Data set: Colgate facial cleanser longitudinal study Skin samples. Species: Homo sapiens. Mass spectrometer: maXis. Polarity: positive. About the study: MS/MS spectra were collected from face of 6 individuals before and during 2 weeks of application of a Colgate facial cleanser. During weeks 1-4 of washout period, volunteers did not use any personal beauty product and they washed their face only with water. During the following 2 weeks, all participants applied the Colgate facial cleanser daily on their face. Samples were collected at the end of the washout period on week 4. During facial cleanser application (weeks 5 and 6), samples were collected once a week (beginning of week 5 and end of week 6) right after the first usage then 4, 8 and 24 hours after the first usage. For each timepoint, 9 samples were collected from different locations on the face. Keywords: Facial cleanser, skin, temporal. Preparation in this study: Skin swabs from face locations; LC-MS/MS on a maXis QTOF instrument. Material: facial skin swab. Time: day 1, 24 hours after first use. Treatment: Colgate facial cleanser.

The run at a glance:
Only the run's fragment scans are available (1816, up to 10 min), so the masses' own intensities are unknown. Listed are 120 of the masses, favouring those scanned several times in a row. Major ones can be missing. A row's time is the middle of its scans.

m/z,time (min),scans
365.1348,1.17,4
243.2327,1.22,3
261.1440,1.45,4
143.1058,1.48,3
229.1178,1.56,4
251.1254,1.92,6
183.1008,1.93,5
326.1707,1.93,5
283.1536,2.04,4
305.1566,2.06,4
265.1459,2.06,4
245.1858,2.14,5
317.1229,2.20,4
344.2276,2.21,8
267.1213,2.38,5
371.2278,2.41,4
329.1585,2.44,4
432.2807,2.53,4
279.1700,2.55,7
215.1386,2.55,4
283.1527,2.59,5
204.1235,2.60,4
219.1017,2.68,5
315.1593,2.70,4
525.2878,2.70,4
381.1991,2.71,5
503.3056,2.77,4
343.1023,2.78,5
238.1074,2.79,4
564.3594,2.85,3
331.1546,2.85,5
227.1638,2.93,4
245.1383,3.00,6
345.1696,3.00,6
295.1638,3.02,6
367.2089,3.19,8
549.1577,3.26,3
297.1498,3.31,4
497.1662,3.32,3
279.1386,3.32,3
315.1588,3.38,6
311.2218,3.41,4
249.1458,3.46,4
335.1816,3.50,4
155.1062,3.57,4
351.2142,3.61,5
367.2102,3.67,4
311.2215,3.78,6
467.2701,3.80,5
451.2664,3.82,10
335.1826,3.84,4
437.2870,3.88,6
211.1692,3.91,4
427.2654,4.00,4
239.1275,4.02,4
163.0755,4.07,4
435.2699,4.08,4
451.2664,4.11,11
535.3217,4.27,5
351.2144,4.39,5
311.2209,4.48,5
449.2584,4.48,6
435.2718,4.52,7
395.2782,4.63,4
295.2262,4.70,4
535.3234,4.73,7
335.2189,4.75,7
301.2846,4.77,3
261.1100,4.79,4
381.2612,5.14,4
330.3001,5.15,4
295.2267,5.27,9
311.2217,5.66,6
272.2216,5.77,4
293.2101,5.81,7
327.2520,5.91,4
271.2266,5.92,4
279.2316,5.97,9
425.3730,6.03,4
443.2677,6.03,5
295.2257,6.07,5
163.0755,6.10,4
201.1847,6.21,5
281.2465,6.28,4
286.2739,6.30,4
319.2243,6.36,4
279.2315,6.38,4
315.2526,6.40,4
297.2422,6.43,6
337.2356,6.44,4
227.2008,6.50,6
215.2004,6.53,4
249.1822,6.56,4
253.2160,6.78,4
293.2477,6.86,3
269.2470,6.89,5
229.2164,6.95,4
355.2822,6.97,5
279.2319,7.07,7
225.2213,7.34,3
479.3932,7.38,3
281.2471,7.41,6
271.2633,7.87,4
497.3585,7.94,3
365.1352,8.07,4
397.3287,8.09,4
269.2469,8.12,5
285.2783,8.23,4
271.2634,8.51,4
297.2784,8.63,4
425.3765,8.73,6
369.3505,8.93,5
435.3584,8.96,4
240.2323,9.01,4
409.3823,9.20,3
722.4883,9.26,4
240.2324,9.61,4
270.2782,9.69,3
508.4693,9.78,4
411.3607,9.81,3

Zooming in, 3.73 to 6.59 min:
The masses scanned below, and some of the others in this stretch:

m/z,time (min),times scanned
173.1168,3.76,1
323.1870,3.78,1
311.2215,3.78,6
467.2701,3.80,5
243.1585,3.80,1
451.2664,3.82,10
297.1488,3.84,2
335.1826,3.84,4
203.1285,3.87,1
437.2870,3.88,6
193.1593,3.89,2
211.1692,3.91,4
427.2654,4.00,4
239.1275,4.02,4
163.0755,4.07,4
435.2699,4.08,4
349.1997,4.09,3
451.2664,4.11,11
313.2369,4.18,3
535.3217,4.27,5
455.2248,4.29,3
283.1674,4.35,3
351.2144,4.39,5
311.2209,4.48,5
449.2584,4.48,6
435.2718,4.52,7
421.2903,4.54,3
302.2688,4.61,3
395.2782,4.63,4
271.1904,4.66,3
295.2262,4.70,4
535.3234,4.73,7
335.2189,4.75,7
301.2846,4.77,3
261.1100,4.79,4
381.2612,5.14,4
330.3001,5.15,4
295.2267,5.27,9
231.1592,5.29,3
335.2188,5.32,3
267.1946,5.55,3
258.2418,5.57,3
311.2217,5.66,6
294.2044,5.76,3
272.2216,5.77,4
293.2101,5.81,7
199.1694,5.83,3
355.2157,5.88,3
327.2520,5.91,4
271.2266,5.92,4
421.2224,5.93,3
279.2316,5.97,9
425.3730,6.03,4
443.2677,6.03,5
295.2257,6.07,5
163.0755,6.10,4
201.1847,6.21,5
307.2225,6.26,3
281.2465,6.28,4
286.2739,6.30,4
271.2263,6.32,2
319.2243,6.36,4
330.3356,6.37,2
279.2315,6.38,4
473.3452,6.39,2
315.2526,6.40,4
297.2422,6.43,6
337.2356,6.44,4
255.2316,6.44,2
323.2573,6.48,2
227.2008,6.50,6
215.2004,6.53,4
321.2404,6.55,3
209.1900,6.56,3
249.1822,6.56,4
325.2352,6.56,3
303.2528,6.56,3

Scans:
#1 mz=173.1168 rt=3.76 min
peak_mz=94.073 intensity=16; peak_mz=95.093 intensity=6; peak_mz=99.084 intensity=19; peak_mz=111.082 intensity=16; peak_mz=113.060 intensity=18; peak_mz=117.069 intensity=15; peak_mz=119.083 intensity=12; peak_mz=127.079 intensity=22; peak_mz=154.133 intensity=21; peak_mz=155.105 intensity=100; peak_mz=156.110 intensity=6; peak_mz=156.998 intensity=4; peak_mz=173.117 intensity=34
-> Likely formula C9H16O3 ([M+H]+, ion C9H17O3+).

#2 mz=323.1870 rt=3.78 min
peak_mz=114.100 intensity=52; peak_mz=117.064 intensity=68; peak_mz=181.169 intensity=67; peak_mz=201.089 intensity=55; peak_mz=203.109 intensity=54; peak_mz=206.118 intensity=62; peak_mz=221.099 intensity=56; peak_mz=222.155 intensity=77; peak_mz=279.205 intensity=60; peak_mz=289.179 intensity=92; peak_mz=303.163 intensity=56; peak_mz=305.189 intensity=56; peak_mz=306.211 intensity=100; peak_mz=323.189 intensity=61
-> No confident formula. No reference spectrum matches.

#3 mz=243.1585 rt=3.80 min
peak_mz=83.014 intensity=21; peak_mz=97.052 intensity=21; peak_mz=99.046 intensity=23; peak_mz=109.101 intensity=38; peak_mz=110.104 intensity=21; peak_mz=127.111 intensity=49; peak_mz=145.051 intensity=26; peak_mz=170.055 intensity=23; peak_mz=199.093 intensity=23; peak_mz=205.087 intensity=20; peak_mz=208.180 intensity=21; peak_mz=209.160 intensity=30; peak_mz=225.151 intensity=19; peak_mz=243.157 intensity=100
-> Likely formula C13H22O4 ([M+H]+, ion C13H23O4+).

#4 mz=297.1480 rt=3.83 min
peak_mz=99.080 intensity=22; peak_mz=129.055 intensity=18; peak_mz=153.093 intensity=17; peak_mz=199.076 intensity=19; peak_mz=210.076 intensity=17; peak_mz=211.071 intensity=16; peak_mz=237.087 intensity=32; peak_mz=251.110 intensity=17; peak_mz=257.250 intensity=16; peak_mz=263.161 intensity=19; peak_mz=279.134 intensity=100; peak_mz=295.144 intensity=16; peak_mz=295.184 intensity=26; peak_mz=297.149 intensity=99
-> Ion formula probably C19H21O3+.

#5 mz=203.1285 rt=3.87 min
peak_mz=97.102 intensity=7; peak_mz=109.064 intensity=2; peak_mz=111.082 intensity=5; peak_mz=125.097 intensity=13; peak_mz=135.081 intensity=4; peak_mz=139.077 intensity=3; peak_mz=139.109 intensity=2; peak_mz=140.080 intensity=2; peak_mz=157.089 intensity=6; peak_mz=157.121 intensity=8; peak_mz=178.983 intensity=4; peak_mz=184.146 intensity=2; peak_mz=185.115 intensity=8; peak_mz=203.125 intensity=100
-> Fragments with one fitting formula: 125.097 C8H13O+, 97.102 C7H13+. No confident formula. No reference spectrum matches.

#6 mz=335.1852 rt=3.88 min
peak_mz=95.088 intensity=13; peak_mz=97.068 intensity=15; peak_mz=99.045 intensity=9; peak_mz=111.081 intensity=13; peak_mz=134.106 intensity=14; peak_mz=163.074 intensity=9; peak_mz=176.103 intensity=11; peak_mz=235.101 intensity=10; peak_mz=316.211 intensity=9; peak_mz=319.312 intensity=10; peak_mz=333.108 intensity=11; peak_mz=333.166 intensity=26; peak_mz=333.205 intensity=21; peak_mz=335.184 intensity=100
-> Ion formula probably C17H28NaO5+. A better scan would help confirm this.

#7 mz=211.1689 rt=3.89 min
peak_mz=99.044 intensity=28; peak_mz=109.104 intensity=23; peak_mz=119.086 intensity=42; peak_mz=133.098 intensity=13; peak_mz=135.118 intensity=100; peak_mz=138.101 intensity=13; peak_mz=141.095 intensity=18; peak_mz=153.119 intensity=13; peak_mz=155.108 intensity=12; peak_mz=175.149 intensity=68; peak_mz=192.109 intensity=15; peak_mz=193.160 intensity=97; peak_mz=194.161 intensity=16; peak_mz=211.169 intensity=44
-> Likely formula C13H22O2 ([M+H]+, ion C13H23O2+).

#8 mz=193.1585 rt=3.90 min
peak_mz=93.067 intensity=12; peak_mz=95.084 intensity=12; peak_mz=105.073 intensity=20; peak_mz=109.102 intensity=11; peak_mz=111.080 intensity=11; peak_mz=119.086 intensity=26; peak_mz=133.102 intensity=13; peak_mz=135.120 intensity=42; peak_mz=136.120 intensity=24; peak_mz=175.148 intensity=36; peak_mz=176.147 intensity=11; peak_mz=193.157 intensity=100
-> Comes out with scan 7, and the two masses fit one molecule, C13H22O2, as [M+H]+ there and [M+H-H2O]+ here. So this ion is probably C13H21O+.
Possible structures (probability): Ionone, CC(=O)C=CC1C(C)=CCCC1(C)C as [M+H]+, p=15%; 4-(6,6-dimethyl-2-bicyclo[3.1.1]hept-2-enyl)butan-2-one, CC(=O)CCC1=CCC2CC1C2(C)C as [M+H]+, p=3%; C=C1CCC(O)C(C)(C)C1CCC(C)=O as [M+H-H2O]+, p=3%; not listed, p=79%
Peak formulas, by exact mass: 193.157 C13H21O+ (precursor); 175.148 C13H19+; 133.102 C10H13+; 119.086 C9H11+; 111.080 C7H11O+; 109.102 C8H13+; 95.084 C7H11+

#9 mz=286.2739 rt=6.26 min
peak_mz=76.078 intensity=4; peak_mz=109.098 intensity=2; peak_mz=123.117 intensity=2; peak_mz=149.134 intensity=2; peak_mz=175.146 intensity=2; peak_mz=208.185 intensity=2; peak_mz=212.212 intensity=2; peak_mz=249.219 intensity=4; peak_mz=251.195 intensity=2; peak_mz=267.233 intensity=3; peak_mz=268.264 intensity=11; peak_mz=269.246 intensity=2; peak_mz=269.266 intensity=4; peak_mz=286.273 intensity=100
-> Likely formula C17H35NO2 ([M+H]+, ion C17H36NO2+).

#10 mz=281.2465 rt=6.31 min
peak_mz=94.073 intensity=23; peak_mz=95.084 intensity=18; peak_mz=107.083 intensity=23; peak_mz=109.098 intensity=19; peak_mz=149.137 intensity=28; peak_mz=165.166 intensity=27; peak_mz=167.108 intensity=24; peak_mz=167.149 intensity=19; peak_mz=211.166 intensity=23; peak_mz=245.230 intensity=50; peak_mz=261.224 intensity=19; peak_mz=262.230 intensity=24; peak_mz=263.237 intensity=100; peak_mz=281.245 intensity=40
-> The ion is C18H33O2+.

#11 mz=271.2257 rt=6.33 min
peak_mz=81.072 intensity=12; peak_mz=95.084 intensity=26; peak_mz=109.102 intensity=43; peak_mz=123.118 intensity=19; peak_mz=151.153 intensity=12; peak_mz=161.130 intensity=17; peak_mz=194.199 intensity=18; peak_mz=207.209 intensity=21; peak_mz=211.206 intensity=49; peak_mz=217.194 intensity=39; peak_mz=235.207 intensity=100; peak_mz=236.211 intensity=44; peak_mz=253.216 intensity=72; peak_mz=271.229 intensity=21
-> The ion is C16H31O3+. A better scan would help confirm this. Estimated probability 0.98.
Peak formulas, by exact mass: 271.229 C16H31O3+ (precursor); 253.216 C16H29O2+; 235.207 C16H27O+; 217.194 C16H25+; 211.206 C14H27O+; 207.209 C15H27+; 123.118 C9H15+; 95.084 C7H11+

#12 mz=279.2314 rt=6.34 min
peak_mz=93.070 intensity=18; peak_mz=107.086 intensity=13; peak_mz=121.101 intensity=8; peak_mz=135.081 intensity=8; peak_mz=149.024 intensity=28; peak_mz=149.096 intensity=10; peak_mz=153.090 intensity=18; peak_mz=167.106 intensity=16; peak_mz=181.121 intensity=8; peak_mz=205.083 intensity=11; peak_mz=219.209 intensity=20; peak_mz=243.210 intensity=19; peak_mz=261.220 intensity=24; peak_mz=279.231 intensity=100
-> The ion is C18H31O2+. Estimated probability 1.00.
Peak formulas, by exact mass: 279.231 C18H31O2+ (precursor); 261.220 C18H29O+; 243.210 C18H27+; 219.209 C16H27+; 181.121 C11H17O2+; 167.106 C10H15O2+; 153.090 C9H13O2+; 149.096 C10H13O+; 135.081 C9H11O+; 121.101 C9H13+; 107.086 C8H11+; 93.070 C7H9+

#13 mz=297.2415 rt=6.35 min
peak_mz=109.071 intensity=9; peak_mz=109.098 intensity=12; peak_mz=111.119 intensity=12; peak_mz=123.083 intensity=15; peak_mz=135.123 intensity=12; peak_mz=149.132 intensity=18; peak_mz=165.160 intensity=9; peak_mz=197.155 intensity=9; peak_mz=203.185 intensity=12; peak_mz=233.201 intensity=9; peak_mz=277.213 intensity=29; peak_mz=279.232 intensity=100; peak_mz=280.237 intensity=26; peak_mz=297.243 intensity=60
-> Likely formula C18H32O3 ([M+H]+, ion C18H33O3+). Estimated probability 0.79.
Peak formulas, by exact mass: 297.243 C18H33O3+ (precursor); 279.232 C18H31O2+; 149.132 C11H17+

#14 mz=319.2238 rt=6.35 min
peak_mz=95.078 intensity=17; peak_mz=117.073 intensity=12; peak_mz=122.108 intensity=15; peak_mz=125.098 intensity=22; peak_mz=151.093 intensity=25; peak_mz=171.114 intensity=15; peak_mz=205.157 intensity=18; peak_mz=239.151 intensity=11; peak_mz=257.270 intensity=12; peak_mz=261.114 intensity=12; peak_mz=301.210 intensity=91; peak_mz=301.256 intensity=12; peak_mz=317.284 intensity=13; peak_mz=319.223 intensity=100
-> Appears at about the same time as scan 13, and the two masses fit one molecule, C18H32O3, as [M+H]+ there and [M+Na]+ here. Going by this scan only: Ion formula probably C20H31O3+. A better scan would help confirm this.

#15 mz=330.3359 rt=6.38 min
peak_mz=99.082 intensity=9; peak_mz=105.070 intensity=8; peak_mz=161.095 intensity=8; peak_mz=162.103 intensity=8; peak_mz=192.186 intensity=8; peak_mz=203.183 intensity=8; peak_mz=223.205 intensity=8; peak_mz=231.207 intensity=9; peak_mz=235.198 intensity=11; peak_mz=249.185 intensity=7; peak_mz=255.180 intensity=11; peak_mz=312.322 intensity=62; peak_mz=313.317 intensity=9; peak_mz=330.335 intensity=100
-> The ion is C20H44NO2+. A better scan would help confirm this.

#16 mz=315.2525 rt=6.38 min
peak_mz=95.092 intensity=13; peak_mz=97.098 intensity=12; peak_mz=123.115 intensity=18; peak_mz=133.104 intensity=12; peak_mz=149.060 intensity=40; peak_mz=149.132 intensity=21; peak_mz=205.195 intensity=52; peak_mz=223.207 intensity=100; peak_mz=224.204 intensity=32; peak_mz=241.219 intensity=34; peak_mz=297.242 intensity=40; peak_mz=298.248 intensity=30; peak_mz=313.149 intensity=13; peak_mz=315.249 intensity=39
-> Likely formula C18H34O4 ([M+H]+, ion C18H35O4+).

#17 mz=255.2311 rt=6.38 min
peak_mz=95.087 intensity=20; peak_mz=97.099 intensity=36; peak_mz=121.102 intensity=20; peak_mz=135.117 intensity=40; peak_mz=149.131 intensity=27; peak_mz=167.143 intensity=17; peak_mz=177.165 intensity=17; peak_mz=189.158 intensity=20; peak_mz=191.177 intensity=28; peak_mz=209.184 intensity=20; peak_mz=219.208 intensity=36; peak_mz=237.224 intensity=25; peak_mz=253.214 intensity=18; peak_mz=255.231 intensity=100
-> Likely formula C16H30O2 ([M+H]+, ion C16H31O2+).

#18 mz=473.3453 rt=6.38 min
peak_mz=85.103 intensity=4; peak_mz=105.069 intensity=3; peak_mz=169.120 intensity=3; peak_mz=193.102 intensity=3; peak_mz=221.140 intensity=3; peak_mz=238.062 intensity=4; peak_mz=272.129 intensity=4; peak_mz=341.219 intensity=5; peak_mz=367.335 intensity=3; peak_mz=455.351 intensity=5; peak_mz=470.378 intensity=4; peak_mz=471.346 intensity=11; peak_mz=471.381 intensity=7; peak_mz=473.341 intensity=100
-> No confident formula. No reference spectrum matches.

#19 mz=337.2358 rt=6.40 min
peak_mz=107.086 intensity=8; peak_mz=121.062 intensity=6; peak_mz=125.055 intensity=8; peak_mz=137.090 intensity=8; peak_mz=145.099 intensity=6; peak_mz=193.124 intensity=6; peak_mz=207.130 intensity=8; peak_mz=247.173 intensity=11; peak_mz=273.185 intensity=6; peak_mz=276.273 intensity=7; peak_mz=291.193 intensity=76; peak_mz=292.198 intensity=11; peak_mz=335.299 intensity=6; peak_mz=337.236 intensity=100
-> Elutes with scan 16, and the two masses fit one molecule, C18H34O4, as [M+H]+ there and [M+Na]+ here. Without that clue: The ion is C20H33O4+. A better scan would help confirm this. Estimated probability 0.95.
Peak formulas, by exact mass: 337.236 C20H33O4+ (precursor); 291.193 C18H27O3+; 273.185 C18H25O2+; 107.086 C8H11+

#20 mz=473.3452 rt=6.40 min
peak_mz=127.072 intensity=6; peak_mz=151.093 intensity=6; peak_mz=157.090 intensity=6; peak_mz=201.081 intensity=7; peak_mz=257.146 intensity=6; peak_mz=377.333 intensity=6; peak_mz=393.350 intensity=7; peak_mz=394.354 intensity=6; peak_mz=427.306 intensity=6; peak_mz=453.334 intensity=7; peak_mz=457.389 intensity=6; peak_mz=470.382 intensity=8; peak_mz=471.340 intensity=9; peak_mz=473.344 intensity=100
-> Ion formula probably C26H49O7+. A better scan would help confirm this.

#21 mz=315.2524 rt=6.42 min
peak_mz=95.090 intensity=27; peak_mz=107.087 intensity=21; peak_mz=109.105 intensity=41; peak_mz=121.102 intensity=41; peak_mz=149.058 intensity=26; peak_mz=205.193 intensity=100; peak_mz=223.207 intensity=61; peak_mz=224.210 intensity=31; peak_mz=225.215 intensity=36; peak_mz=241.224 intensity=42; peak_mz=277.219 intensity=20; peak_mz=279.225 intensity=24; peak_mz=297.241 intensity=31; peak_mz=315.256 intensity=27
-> Likely formula C18H34O4 ([M+H]+, ion C18H35O4+). Much of the strong signal is not assigned to this ion.

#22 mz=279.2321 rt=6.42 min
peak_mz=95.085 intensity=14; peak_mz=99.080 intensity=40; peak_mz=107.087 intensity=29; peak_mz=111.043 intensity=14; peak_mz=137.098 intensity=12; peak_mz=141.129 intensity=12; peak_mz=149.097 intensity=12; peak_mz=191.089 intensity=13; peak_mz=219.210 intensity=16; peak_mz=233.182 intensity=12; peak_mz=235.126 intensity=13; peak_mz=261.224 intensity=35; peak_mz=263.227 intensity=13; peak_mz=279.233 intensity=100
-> The ion is C18H31O2+.

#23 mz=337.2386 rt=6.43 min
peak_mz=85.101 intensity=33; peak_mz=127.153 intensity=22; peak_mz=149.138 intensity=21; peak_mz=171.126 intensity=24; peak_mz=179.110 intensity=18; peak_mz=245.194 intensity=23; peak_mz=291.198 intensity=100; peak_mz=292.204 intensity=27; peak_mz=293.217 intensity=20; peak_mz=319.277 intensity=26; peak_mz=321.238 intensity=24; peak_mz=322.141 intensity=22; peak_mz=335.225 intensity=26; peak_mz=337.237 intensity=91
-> Appears at about the same time as scan 16, and the two masses fit one molecule, C18H34O4, as [M+H]+ there and [M+Na]+ here. Without that clue: The ion is C20H33O4+. A better scan would help confirm this.

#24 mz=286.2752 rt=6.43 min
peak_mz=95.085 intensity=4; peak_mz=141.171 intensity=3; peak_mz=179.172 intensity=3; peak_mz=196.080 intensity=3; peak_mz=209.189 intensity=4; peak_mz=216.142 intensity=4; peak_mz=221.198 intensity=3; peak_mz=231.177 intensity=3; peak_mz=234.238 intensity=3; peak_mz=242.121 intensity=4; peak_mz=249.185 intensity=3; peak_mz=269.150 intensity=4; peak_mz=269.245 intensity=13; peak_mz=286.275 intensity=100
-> The ion is C17H36NO2+. A better scan would help confirm this.

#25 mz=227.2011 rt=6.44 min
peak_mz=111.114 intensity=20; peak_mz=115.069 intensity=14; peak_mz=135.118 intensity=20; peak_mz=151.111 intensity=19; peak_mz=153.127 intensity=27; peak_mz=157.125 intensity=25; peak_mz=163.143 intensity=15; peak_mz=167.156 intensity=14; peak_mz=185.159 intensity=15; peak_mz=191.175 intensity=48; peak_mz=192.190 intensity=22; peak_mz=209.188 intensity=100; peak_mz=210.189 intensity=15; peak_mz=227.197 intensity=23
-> Likely formula C14H26O2 ([M+H]+, ion C14H27O2+). Much of the strong signal is not assigned to this ion.

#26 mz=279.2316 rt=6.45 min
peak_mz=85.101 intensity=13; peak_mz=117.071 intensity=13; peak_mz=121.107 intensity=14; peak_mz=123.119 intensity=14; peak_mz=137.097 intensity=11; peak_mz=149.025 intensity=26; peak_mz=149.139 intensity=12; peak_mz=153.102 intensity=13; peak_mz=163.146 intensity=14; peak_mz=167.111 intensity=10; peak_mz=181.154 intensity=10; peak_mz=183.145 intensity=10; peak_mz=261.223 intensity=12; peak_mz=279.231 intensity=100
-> Ion formula probably C18H31O2+.

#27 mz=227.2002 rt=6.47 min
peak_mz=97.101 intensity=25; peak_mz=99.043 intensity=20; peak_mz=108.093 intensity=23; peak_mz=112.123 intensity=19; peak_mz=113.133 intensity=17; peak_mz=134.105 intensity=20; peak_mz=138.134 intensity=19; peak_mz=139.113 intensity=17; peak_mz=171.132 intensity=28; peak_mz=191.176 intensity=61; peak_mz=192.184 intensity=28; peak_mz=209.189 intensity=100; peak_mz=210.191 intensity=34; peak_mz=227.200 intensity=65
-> Likely formula C14H26O2 ([M+H]+, ion C14H27O2+).

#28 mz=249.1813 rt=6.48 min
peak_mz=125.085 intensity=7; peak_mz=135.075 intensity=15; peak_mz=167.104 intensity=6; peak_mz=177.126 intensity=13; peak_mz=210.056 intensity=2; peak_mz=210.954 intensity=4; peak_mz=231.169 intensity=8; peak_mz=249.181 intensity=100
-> Appears at about the same time as scan 25, and the two masses fit one molecule, C14H26O2, as [M+H]+ there and [M+Na]+ here. So this ion is probably C14H26NaO2+.

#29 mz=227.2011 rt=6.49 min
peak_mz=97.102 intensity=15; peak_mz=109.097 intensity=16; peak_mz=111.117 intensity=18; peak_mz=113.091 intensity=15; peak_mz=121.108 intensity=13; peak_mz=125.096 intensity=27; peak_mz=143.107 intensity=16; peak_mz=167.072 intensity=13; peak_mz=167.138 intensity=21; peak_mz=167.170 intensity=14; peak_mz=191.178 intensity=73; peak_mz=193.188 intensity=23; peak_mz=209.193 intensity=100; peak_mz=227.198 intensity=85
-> Fragments with one fitting formula: 111.117 C8H15+, 97.102 C7H13+. No confident formula. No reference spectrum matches.

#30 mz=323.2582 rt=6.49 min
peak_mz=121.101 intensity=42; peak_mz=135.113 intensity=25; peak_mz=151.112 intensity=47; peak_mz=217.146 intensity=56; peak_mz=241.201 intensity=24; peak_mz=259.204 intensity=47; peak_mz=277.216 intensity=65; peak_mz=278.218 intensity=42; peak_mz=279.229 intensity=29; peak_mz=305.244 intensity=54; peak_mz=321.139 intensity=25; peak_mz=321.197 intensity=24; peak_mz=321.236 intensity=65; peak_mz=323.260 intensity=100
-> The ion is C20H35O3+. Much of the strong signal is not assigned to this ion.

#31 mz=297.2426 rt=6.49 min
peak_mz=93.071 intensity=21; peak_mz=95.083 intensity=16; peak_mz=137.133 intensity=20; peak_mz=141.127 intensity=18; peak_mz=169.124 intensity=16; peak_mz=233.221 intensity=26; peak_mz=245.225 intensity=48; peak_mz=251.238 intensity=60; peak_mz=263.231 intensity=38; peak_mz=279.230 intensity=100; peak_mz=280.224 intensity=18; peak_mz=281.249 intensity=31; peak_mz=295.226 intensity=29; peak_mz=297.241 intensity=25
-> The ion is C18H33O3+.

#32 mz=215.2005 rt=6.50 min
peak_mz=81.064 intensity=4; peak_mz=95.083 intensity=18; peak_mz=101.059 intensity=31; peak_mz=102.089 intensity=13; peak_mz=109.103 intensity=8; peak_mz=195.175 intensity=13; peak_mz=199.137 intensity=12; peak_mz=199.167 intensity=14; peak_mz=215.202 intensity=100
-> Ion formula probably C13H27O2+.

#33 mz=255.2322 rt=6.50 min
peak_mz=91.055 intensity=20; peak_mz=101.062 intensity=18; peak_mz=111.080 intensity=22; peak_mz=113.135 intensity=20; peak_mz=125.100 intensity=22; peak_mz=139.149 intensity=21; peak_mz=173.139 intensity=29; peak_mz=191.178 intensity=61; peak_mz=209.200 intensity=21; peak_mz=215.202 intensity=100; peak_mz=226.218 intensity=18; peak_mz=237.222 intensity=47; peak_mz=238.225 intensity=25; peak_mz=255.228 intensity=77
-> Losses from the precursor: H2O to 237.222. Fragments with one fitting formula: 139.149 C10H19+. No confident formula. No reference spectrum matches.

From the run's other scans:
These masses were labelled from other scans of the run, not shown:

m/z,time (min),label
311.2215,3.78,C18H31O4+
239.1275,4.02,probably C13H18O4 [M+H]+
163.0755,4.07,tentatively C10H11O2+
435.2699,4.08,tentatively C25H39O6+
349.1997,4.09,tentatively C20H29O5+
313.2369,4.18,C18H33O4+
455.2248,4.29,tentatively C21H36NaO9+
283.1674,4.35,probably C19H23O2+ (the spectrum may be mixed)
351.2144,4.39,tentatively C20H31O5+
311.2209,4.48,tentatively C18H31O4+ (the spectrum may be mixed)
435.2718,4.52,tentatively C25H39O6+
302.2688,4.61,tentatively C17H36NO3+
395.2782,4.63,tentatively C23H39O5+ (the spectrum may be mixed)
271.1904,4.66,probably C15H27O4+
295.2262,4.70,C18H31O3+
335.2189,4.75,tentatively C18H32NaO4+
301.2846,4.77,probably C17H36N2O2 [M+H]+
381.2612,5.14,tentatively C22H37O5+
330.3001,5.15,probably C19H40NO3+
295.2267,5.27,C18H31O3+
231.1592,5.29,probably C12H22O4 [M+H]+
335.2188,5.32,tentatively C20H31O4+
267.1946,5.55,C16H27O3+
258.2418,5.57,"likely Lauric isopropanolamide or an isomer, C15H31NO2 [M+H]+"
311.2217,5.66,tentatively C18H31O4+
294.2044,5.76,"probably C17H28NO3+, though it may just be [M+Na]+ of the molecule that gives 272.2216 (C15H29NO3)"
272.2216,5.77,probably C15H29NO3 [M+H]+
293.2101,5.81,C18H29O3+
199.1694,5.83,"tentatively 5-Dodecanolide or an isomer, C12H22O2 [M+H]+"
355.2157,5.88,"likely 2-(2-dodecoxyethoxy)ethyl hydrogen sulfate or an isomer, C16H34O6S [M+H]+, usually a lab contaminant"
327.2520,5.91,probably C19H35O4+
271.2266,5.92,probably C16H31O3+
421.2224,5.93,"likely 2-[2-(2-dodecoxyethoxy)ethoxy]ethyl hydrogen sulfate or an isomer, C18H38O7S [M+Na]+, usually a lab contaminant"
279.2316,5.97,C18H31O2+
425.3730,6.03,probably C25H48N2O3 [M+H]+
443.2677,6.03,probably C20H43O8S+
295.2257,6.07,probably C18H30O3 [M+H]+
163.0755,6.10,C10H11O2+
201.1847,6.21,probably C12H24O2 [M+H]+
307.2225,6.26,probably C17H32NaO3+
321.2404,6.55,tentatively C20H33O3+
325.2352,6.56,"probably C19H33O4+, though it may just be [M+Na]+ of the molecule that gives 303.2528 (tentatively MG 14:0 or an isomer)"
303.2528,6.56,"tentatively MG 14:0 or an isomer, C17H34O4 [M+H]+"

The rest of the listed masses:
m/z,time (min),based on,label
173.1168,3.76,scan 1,probably C9H16O3 [M+H]+
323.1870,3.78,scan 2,no label
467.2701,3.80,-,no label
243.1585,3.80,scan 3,probably C13H22O4 [M+H]+
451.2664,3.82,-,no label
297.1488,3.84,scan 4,tentatively C19H21O3+
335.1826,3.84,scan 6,tentatively C17H28NaO5+
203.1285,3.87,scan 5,no label
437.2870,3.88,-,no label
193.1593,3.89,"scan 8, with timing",probably [M+H-H2O]+ of the molecule that gives 211.1692 (C13H22O2)
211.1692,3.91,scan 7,probably C13H22O2 [M+H]+
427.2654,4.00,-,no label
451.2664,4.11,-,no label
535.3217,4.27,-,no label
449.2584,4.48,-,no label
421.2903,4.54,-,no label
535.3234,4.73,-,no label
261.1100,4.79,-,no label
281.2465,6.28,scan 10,probably C18H33O2+
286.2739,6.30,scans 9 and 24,probably C17H35NO2 [M+H]+
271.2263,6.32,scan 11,probably C16H31O3+
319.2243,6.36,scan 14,tentatively C20H31O3+
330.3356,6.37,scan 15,probably C20H44NO2+
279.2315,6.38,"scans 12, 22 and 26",C18H31O2+
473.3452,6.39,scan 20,tentatively C26H49O7+
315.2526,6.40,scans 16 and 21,probably C18H34O4 [M+H]+
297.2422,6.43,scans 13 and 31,probably C18H32O3 [M+H]+
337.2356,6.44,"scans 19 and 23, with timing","probably C20H33O4+, though it may just be [M+Na]+ of the molecule that gives 315.2526 (C18H34O4)"
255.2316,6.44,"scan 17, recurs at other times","probably C16H30O2 [M+H]+ (perhaps background, or a peak's tail)"
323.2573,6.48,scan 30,probably C20H35O3+ (the spectrum may be mixed)
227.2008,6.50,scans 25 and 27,probably C14H26O2 [M+H]+ (the spectrum may be mixed)
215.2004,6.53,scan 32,tentatively C13H27O2+
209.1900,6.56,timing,probably [M+H-H2O]+ of the molecule that gives 227.2008 (C14H26O2)
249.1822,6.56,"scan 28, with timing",probably [M+Na]+ of the molecule that gives 227.2008 (C14H26O2)

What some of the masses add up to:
- At 3.91 min, 2 masses probably come from one molecule, C13H22O2: 211.1692 [M+H]+ and 193.1593 [M+H-H2O]+.
- At 6.50 min, 3 masses probably come from one molecule, C14H26O2: 227.2008 [M+H]+, 249.1822 [M+Na]+ and 209.1900 [M+H-H2O]+.